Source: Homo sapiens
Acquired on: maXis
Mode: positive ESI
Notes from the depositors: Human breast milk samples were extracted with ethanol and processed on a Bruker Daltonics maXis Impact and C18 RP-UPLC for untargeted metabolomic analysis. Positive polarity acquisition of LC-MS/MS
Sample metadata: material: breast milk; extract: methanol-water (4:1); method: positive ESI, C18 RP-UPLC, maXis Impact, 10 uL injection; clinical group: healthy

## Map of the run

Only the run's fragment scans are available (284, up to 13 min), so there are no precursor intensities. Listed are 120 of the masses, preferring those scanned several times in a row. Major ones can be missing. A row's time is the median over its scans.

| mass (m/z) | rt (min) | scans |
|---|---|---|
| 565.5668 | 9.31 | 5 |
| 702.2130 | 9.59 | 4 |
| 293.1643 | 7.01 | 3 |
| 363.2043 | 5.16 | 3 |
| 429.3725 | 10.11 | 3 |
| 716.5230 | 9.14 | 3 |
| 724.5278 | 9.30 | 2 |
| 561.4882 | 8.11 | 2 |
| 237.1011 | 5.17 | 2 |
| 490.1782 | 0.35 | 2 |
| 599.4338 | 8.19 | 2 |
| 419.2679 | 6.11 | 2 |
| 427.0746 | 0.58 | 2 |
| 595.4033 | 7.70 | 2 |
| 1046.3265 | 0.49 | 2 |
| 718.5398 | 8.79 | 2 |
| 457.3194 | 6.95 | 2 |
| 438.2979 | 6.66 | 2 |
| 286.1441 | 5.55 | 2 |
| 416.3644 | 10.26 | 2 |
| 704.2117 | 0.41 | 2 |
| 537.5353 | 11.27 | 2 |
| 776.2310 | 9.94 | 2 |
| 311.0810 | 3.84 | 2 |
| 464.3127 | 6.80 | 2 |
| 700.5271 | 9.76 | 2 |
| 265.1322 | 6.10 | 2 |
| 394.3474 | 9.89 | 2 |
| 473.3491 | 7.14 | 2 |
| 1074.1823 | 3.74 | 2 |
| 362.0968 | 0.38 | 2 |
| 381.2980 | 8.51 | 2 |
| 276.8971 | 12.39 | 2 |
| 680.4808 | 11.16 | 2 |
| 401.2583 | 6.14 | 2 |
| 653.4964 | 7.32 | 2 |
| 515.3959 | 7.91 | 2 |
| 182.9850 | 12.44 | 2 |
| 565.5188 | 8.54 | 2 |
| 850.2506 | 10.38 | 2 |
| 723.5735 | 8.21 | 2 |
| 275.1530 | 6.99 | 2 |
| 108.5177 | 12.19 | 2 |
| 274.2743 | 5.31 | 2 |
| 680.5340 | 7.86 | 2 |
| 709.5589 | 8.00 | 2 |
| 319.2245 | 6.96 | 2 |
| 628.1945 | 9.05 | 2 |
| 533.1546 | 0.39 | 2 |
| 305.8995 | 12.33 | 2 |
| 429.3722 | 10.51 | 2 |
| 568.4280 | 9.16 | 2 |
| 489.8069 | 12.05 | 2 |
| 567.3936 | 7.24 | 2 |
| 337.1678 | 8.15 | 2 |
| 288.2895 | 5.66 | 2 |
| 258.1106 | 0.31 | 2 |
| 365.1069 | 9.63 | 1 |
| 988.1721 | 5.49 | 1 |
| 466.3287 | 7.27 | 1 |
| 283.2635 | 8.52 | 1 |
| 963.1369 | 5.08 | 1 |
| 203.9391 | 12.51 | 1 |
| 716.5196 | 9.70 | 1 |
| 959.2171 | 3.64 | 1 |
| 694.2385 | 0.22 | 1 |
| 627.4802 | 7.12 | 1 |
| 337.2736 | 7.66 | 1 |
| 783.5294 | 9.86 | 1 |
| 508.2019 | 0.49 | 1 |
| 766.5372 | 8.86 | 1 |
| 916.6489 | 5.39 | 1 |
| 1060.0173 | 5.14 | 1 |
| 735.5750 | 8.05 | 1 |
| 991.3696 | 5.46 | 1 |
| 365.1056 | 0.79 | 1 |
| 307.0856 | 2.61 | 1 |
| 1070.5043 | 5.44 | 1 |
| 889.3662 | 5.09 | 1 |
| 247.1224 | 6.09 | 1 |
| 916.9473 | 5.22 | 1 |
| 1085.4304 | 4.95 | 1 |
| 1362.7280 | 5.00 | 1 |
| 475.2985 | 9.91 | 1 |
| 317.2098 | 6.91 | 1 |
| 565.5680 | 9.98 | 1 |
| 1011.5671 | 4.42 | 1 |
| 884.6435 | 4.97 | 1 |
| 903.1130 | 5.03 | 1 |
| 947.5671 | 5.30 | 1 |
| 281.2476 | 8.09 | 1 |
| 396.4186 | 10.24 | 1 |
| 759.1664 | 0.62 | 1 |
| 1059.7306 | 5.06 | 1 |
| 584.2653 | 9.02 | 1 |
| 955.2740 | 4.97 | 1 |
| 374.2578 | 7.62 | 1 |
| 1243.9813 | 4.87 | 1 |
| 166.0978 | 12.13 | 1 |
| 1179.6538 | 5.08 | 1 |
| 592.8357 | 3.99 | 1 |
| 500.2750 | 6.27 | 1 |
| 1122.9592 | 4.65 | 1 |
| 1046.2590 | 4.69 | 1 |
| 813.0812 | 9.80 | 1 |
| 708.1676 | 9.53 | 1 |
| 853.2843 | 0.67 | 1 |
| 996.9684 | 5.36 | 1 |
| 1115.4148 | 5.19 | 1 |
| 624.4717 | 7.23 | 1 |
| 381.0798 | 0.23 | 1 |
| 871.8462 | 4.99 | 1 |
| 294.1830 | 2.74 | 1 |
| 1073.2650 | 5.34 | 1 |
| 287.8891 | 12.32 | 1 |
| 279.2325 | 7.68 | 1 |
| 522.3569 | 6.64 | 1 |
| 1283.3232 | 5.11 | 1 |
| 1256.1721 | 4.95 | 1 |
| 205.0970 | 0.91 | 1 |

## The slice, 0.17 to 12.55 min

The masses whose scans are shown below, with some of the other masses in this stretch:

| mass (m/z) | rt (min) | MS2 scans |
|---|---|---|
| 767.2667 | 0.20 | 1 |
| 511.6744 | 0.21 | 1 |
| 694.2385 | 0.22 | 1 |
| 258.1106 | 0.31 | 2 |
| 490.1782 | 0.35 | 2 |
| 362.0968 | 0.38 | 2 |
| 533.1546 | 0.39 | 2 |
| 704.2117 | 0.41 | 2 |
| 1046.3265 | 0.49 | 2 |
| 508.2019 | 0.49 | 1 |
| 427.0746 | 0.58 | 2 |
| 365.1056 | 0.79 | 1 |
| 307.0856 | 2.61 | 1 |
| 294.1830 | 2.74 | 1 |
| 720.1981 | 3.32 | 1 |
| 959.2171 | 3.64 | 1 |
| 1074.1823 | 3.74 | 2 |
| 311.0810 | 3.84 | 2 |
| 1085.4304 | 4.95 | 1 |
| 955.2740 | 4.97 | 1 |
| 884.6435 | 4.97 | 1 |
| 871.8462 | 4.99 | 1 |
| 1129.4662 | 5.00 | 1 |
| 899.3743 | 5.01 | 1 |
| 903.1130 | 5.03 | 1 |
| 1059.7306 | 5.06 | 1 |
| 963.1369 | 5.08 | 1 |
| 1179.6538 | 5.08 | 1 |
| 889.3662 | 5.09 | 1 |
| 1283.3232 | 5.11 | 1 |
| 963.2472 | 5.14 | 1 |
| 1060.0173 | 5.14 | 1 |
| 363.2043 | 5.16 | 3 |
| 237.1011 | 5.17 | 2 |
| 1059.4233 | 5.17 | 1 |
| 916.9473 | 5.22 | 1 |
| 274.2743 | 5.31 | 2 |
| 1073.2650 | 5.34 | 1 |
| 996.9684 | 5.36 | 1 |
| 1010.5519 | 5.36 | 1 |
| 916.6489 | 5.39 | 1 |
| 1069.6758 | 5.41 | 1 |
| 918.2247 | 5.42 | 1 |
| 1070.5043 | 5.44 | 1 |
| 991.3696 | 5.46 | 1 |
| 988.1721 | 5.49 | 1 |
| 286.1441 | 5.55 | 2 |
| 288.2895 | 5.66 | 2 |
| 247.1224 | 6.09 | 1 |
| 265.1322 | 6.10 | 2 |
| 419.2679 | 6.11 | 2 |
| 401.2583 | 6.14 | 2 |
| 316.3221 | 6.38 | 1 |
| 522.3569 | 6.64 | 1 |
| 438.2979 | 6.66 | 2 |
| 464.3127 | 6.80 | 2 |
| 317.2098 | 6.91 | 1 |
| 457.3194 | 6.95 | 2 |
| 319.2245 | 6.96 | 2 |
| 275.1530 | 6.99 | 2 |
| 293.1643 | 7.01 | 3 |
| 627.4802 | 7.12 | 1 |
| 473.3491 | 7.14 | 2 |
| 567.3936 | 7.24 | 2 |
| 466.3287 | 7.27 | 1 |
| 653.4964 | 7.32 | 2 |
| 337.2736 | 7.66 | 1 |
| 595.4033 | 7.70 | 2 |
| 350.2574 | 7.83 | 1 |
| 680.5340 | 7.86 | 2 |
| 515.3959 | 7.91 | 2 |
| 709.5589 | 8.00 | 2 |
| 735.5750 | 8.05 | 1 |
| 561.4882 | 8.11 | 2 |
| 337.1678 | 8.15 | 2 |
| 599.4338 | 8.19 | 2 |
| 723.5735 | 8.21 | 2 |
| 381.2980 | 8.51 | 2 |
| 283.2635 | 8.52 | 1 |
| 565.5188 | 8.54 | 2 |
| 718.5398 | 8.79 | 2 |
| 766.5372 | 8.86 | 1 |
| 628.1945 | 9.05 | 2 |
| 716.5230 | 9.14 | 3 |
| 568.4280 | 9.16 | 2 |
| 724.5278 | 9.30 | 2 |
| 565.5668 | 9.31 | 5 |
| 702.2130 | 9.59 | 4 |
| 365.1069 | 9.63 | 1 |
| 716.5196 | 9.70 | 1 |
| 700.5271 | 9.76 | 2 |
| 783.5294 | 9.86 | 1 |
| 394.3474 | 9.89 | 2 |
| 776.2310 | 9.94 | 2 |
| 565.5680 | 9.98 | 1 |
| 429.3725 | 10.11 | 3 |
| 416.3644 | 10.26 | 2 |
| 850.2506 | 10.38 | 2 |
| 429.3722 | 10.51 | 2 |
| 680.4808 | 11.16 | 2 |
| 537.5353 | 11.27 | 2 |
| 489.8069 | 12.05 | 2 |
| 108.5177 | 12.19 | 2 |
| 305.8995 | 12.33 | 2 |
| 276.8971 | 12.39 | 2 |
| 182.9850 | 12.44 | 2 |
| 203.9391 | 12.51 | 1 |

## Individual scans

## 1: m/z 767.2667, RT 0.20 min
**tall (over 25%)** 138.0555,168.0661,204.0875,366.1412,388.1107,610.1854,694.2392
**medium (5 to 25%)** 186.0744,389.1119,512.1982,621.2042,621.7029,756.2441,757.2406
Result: By mass alone: 168.0661 C8H10NO3+, 138.0555 C7H8NO2+. Formula: undetermined. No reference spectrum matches.

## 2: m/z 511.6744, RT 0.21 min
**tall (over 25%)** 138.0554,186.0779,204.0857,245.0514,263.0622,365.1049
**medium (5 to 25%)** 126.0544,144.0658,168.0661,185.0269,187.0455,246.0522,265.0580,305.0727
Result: By mass alone: 168.0661 C8H10NO3+, 144.0658 C6H10NO3+, 138.0554 C7H8NO2+. Formula: undetermined. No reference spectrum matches.

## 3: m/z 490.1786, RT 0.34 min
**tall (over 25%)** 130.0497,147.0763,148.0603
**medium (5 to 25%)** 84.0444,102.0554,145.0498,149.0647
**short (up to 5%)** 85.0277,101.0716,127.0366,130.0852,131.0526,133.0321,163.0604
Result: Likely magnesium adduct ion: MgC17H30N4O11+.

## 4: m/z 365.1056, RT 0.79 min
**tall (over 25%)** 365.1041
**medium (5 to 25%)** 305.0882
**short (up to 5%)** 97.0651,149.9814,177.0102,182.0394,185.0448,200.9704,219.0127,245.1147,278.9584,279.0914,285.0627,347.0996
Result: Ion C12H22NaO11+, likely [M+Na]+ of C12H22O11; structure open.

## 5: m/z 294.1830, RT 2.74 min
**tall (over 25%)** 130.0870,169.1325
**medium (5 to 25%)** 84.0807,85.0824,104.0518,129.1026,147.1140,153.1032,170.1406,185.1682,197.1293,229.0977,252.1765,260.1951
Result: Losses from the precursor: H2S to 260.1951. By mass alone: 130.0870 C6H12NO2+, 129.1026 C6H13N2O+, 84.0807 C5H10N+. Often a marker: 84.0807 (lysine or pipecolate immonium); isomers are possible. Formula: undetermined. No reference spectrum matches.

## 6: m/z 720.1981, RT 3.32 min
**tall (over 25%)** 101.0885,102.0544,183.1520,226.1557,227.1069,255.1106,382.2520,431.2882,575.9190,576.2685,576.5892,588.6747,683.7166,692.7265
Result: By mass alone: 102.0544 C4H8NO2+. Formula: undetermined. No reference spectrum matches.

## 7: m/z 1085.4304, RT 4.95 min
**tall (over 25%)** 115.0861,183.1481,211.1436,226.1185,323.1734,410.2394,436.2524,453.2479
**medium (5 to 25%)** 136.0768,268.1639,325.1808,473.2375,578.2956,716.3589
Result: By mass alone: 115.0861 C5H11N2O+. Formula: undetermined. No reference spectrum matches.

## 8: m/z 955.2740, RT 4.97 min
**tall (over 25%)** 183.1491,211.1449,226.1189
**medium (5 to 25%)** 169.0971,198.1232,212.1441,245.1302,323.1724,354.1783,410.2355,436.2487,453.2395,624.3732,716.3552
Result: Formula: undetermined. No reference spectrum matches.

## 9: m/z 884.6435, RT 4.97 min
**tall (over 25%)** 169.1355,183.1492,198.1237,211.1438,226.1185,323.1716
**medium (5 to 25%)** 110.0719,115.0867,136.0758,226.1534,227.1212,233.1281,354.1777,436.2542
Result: By mass alone: 136.0758 C8H10NO+, 115.0867 C5H11N2O+. Often a marker: 136.0758 (tyrosine immonium); isomers are possible. Formula: undetermined. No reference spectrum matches.

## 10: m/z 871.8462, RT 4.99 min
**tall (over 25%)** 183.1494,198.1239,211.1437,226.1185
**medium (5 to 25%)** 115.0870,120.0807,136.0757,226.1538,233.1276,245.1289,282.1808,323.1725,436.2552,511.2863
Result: By mass alone: 120.0807 C8H10N+, 115.0870 C5H11N2O+. Often a marker: 120.0807 (phenylalanine immonium); isomers are possible. Formula: undetermined. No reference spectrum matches.

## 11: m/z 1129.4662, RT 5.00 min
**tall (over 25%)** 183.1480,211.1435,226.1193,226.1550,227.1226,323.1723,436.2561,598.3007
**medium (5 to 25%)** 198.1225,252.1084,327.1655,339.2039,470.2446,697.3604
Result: Formula: undetermined. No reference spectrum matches.

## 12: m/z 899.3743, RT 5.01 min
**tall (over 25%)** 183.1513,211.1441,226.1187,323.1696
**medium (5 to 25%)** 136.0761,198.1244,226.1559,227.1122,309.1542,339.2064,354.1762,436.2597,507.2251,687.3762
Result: By mass alone: 136.0761 C8H10NO+. Often a marker: 136.0761 (tyrosine immonium); isomers are possible. Formula: undetermined. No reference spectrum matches.

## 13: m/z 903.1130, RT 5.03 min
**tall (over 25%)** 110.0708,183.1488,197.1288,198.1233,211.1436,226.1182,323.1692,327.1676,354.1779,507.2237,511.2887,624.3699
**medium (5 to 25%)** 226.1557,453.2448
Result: By mass alone: 110.0708 C5H8N3+. Often a marker: 110.0708 (histidine immonium); isomers are possible. Formula: undetermined. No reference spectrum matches.

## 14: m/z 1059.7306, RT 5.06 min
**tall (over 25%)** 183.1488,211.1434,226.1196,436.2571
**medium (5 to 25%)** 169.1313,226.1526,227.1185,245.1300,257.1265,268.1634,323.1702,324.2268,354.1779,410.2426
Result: Formula: undetermined. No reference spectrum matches.

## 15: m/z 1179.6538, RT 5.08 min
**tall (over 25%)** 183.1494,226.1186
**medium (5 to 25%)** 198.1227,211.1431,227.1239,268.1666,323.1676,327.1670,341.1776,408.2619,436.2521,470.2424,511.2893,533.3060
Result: Formula: undetermined. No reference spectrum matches.

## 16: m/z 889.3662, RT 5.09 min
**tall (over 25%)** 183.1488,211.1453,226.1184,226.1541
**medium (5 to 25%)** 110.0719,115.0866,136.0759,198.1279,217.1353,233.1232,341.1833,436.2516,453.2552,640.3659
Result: By mass alone: 136.0759 C8H10NO+, 115.0866 C5H11N2O+. Formula: undetermined. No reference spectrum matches.

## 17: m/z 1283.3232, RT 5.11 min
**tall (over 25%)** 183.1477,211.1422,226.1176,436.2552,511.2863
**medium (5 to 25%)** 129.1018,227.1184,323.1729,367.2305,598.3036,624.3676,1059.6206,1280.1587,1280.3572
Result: Formula: undetermined. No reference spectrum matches.

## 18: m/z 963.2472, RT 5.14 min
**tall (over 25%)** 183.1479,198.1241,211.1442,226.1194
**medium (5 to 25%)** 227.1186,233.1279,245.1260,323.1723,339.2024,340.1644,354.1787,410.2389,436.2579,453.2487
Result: Formula: undetermined. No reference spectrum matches.

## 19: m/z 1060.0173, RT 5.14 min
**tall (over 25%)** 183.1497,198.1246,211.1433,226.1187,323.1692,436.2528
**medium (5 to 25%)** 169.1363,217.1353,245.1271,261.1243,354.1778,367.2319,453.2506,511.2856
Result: Formula: undetermined. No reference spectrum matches.

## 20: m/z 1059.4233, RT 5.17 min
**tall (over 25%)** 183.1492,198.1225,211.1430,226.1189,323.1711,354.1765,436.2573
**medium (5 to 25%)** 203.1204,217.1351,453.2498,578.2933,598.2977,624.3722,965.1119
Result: Formula: undetermined. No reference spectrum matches.

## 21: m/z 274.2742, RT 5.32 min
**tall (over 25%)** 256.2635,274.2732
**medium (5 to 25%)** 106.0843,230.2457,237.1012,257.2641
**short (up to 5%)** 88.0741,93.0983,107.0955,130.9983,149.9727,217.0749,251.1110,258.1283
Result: Ion C16H36NO2+, likely [M+H]+ of C16H35NO2; structure open.

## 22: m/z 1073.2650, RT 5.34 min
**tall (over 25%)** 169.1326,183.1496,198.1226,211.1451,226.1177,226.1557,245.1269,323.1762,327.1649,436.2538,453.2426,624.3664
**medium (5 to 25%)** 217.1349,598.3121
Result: Formula: undetermined. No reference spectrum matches.

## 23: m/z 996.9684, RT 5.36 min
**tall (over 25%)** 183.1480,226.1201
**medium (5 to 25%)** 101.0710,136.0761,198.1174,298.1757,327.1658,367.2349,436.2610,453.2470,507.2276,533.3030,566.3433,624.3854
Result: By mass alone: 136.0761 C8H10NO+, 101.0710 C4H9N2O+. Often a marker: 136.0761 (tyrosine immonium); isomers are possible. Formula: undetermined. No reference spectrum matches.

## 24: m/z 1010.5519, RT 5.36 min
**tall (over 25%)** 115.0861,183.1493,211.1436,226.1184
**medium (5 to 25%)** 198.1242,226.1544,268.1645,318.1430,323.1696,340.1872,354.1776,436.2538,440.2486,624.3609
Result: By mass alone: 115.0861 C5H11N2O+. Formula: undetermined. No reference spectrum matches.

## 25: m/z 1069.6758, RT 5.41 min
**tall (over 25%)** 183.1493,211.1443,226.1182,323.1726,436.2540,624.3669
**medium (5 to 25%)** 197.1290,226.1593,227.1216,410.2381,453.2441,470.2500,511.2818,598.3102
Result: Formula: undetermined. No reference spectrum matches.

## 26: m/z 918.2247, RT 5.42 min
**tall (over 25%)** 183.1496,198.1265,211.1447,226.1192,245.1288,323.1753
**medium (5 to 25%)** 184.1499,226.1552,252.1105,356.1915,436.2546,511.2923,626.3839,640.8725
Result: Best ion formula, uncertain: C31H51N7O17P3S+.
Peak assignments: 226.1192 C10H16N3O3+; 198.1265 C7H21NO3P+; 183.1496 C10H19N2O+

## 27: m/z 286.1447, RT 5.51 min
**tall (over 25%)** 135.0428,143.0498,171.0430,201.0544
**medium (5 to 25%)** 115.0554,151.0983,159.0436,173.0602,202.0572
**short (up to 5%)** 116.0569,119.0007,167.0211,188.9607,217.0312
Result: Ion formula C17H20NO3+; adduct and structure open. This scan alone may not settle the call.
Peak assignments: 201.0544 C12H9O3+; 173.0602 C11H9O2+; 159.0436 C10H7O2+; 143.0498 C10H7O+

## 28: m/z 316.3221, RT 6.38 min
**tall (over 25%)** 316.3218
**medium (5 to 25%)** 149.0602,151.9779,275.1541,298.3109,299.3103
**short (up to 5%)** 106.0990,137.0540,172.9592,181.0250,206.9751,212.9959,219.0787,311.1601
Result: Best ion formula, uncertain: C19H42NO2+. This scan alone may not settle the call.

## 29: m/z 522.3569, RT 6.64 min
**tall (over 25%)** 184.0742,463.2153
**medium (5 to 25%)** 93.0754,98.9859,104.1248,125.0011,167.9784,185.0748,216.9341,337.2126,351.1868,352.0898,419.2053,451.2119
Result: Best ion formula, uncertain: C26H53NO7P+.
Peak assignments: 337.2126 C16H34O5P+; 184.0742 C5H15NO4P+

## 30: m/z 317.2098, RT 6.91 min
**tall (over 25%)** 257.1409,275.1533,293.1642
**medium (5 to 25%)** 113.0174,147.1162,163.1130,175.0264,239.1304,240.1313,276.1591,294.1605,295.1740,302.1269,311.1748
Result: By mass alone: 147.1162 C11H15+. Formula: undetermined. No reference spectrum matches.

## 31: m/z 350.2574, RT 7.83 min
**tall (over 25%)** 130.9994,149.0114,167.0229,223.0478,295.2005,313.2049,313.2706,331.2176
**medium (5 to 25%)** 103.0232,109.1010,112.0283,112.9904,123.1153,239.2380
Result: By mass alone: 109.1010 C8H13+. Formula: undetermined. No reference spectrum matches.

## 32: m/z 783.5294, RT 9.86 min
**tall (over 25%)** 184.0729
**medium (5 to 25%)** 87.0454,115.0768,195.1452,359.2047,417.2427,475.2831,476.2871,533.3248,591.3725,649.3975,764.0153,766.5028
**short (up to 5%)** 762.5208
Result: Probably PC 34:6;O, C42H72NO9P, as [M+NH4]+.
Peak assignments: 766.5028 C42H73NO9P+; 417.2427 C28H33O3+; 184.0729 C5H15NO4P+

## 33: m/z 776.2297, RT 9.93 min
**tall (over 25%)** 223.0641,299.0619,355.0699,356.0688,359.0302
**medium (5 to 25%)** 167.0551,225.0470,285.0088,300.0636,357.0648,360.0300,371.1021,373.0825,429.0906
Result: Reads as siloxane background ion.

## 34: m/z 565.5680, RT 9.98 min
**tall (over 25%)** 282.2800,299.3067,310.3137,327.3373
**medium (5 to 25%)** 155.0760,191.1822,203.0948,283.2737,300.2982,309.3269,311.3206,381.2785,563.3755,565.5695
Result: [M+H]+ of C36H72N2O2; probably N-[2-(hexadecanoylamino)ethyl]octadecanamide, CCCCCCCCCCCCCCCCCC(=O)NCCNC(=O)CCCCCCCCCCCCCCC or a near isomer. Likely class: Fatty Acyls. This scan alone may not settle the call.
Peak assignments: 565.5695 C36H73N2O2+ (precursor); 327.3373 C20H43N2O+; 309.3269 C20H41N2+; 299.3067 C18H39N2O+; 283.2737 C17H35N2O+; 282.2800 C18H36NO+

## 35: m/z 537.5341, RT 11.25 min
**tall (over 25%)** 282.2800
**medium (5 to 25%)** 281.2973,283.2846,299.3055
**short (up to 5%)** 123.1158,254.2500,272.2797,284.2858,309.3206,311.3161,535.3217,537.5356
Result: Tentatively N-[2-(hexadecanoylamino)ethyl]hexadecanamide, CCCCCCCCCCCCCCCC(=O)NCCNC(=O)CCCCCCCCCCCCCCC or a related isomer (C34H68N2O2, [M+H]+). This scan alone may not settle the call.
Peak assignments: 537.5356 C34H69N2O2+ (precursor); 299.3055 C18H39N2O+; 282.2800 C18H36NO+

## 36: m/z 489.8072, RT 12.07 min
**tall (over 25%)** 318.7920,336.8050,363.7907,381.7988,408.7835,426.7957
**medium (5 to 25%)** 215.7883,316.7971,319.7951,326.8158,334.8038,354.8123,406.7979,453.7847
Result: Reads as inorganic or metal-containing ion.

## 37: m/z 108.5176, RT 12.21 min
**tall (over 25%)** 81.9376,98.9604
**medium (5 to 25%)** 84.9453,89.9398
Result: Reads as inorganic or metal-containing ion. This scan alone may not settle the call.

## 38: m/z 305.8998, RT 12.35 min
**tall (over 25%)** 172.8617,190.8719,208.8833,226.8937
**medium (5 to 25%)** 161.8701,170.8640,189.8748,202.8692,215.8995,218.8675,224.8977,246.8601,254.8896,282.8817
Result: Reads as inorganic or metal-containing ion.

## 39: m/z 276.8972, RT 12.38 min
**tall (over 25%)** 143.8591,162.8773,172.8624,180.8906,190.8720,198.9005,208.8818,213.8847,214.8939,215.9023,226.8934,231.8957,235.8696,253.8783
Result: Reads as inorganic or metal-containing ion.

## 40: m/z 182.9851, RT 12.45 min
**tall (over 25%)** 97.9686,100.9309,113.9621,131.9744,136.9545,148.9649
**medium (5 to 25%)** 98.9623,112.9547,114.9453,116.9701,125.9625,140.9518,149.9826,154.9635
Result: Reads as inorganic or metal-containing ion.

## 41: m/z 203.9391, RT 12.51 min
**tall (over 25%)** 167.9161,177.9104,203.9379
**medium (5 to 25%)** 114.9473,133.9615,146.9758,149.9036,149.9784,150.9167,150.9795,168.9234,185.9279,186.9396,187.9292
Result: Reads as inorganic or metal-containing ion.

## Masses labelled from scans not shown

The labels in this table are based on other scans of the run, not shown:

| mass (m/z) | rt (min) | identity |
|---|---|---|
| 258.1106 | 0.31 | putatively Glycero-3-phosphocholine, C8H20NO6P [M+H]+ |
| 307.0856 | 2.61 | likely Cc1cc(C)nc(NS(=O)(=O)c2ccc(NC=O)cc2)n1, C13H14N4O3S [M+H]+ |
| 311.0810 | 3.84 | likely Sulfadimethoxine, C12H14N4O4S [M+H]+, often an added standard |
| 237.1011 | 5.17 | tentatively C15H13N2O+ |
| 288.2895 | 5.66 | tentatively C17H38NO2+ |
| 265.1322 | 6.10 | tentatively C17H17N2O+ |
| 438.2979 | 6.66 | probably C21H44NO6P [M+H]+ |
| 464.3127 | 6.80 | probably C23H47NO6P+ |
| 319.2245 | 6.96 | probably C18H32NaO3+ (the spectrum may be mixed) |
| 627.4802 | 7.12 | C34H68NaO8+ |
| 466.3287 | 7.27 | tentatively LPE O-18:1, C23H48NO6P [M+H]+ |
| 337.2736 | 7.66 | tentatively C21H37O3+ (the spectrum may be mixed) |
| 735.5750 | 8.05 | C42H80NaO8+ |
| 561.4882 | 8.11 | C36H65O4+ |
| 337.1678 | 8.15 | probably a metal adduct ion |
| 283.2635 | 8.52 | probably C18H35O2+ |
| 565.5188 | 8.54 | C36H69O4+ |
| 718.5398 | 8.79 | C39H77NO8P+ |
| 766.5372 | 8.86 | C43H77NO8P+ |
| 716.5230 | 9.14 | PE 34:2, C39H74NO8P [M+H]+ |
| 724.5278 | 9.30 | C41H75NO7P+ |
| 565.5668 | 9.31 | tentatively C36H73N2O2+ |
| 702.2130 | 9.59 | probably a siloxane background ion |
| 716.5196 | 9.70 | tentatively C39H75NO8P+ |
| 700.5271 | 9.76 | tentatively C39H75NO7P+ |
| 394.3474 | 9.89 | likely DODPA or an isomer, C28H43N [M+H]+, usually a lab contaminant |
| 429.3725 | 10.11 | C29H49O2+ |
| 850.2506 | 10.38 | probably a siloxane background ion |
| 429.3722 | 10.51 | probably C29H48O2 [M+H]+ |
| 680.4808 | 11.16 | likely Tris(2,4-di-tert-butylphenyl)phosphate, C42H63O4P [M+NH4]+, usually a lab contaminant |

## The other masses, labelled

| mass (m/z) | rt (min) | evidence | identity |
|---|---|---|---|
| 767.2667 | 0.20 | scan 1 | no label |
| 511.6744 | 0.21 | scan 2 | no label |
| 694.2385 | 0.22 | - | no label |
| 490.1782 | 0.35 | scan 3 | probably a magnesium adduct ion |
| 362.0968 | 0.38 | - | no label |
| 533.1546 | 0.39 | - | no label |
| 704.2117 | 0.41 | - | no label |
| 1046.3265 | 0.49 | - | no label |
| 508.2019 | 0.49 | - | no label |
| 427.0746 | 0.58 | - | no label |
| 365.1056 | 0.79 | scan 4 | probably C12H22O11 [M+Na]+ |
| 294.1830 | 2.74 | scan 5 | no label |
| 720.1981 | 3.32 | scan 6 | no label |
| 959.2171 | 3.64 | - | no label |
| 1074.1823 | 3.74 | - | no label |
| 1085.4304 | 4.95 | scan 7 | no label |
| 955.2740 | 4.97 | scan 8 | no label |
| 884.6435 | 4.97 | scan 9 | no label |
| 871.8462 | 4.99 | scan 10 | no label |
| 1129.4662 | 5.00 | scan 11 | no label |
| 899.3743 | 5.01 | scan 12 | no label |
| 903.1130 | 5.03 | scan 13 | no label |
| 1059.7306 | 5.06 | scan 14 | no label |
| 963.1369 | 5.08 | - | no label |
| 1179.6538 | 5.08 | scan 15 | no label |
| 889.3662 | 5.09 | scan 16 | no label |
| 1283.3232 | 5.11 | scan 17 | no label |
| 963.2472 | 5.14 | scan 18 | no label |
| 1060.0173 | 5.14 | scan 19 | no label |
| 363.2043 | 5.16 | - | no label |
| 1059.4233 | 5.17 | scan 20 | no label |
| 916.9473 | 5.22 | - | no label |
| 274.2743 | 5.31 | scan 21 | probably C16H35NO2 [M+H]+ |
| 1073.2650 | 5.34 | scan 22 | no label |
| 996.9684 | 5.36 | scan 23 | no label |
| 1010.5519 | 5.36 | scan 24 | no label |
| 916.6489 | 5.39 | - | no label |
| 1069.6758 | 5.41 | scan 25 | no label |
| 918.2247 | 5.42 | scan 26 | tentatively C31H51N7O17P3S+ |
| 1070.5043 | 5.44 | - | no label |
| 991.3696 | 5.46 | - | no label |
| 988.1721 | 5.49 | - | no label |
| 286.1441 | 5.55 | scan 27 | probably C17H20NO3+ |
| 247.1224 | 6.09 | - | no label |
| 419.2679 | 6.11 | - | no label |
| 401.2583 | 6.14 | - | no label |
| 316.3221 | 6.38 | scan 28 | tentatively C19H42NO2+ |
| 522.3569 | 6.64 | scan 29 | tentatively C26H53NO7P+ |
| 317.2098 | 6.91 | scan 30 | no label |
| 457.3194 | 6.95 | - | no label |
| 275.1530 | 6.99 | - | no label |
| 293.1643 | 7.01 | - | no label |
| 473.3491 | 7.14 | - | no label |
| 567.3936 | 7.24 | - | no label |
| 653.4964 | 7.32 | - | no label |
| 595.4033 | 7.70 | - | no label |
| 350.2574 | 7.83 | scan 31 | no label |
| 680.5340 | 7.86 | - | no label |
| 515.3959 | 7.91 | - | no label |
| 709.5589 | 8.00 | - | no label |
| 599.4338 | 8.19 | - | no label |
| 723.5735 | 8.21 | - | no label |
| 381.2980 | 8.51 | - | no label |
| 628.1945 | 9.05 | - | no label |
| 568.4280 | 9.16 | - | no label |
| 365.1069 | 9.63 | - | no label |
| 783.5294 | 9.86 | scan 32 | likely PC 34:6;O, C42H72NO9P [M+NH4]+ |
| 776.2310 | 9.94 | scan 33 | probably a siloxane background ion |
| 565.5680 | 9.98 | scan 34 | likely N-[2-(hexadecanoylamino)ethyl]octadecanamide or an isomer, C36H72N2O2 [M+H]+, usually a lab contaminant |
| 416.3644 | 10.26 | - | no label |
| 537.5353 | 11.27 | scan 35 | tentatively N-[2-(hexadecanoylamino)ethyl]hexadecanamide or an isomer, C34H68N2O2 [M+H]+, usually a lab contaminant |
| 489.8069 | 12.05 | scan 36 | probably an inorganic or metal-containing ion |
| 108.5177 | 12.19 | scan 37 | probably an inorganic or metal-containing ion |
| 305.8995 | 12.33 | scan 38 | probably an inorganic or metal-containing ion |
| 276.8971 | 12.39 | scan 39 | probably an inorganic or metal-containing ion |
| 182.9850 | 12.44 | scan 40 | probably an inorganic or metal-containing ion |
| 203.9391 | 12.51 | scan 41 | probably an inorganic or metal-containing ion |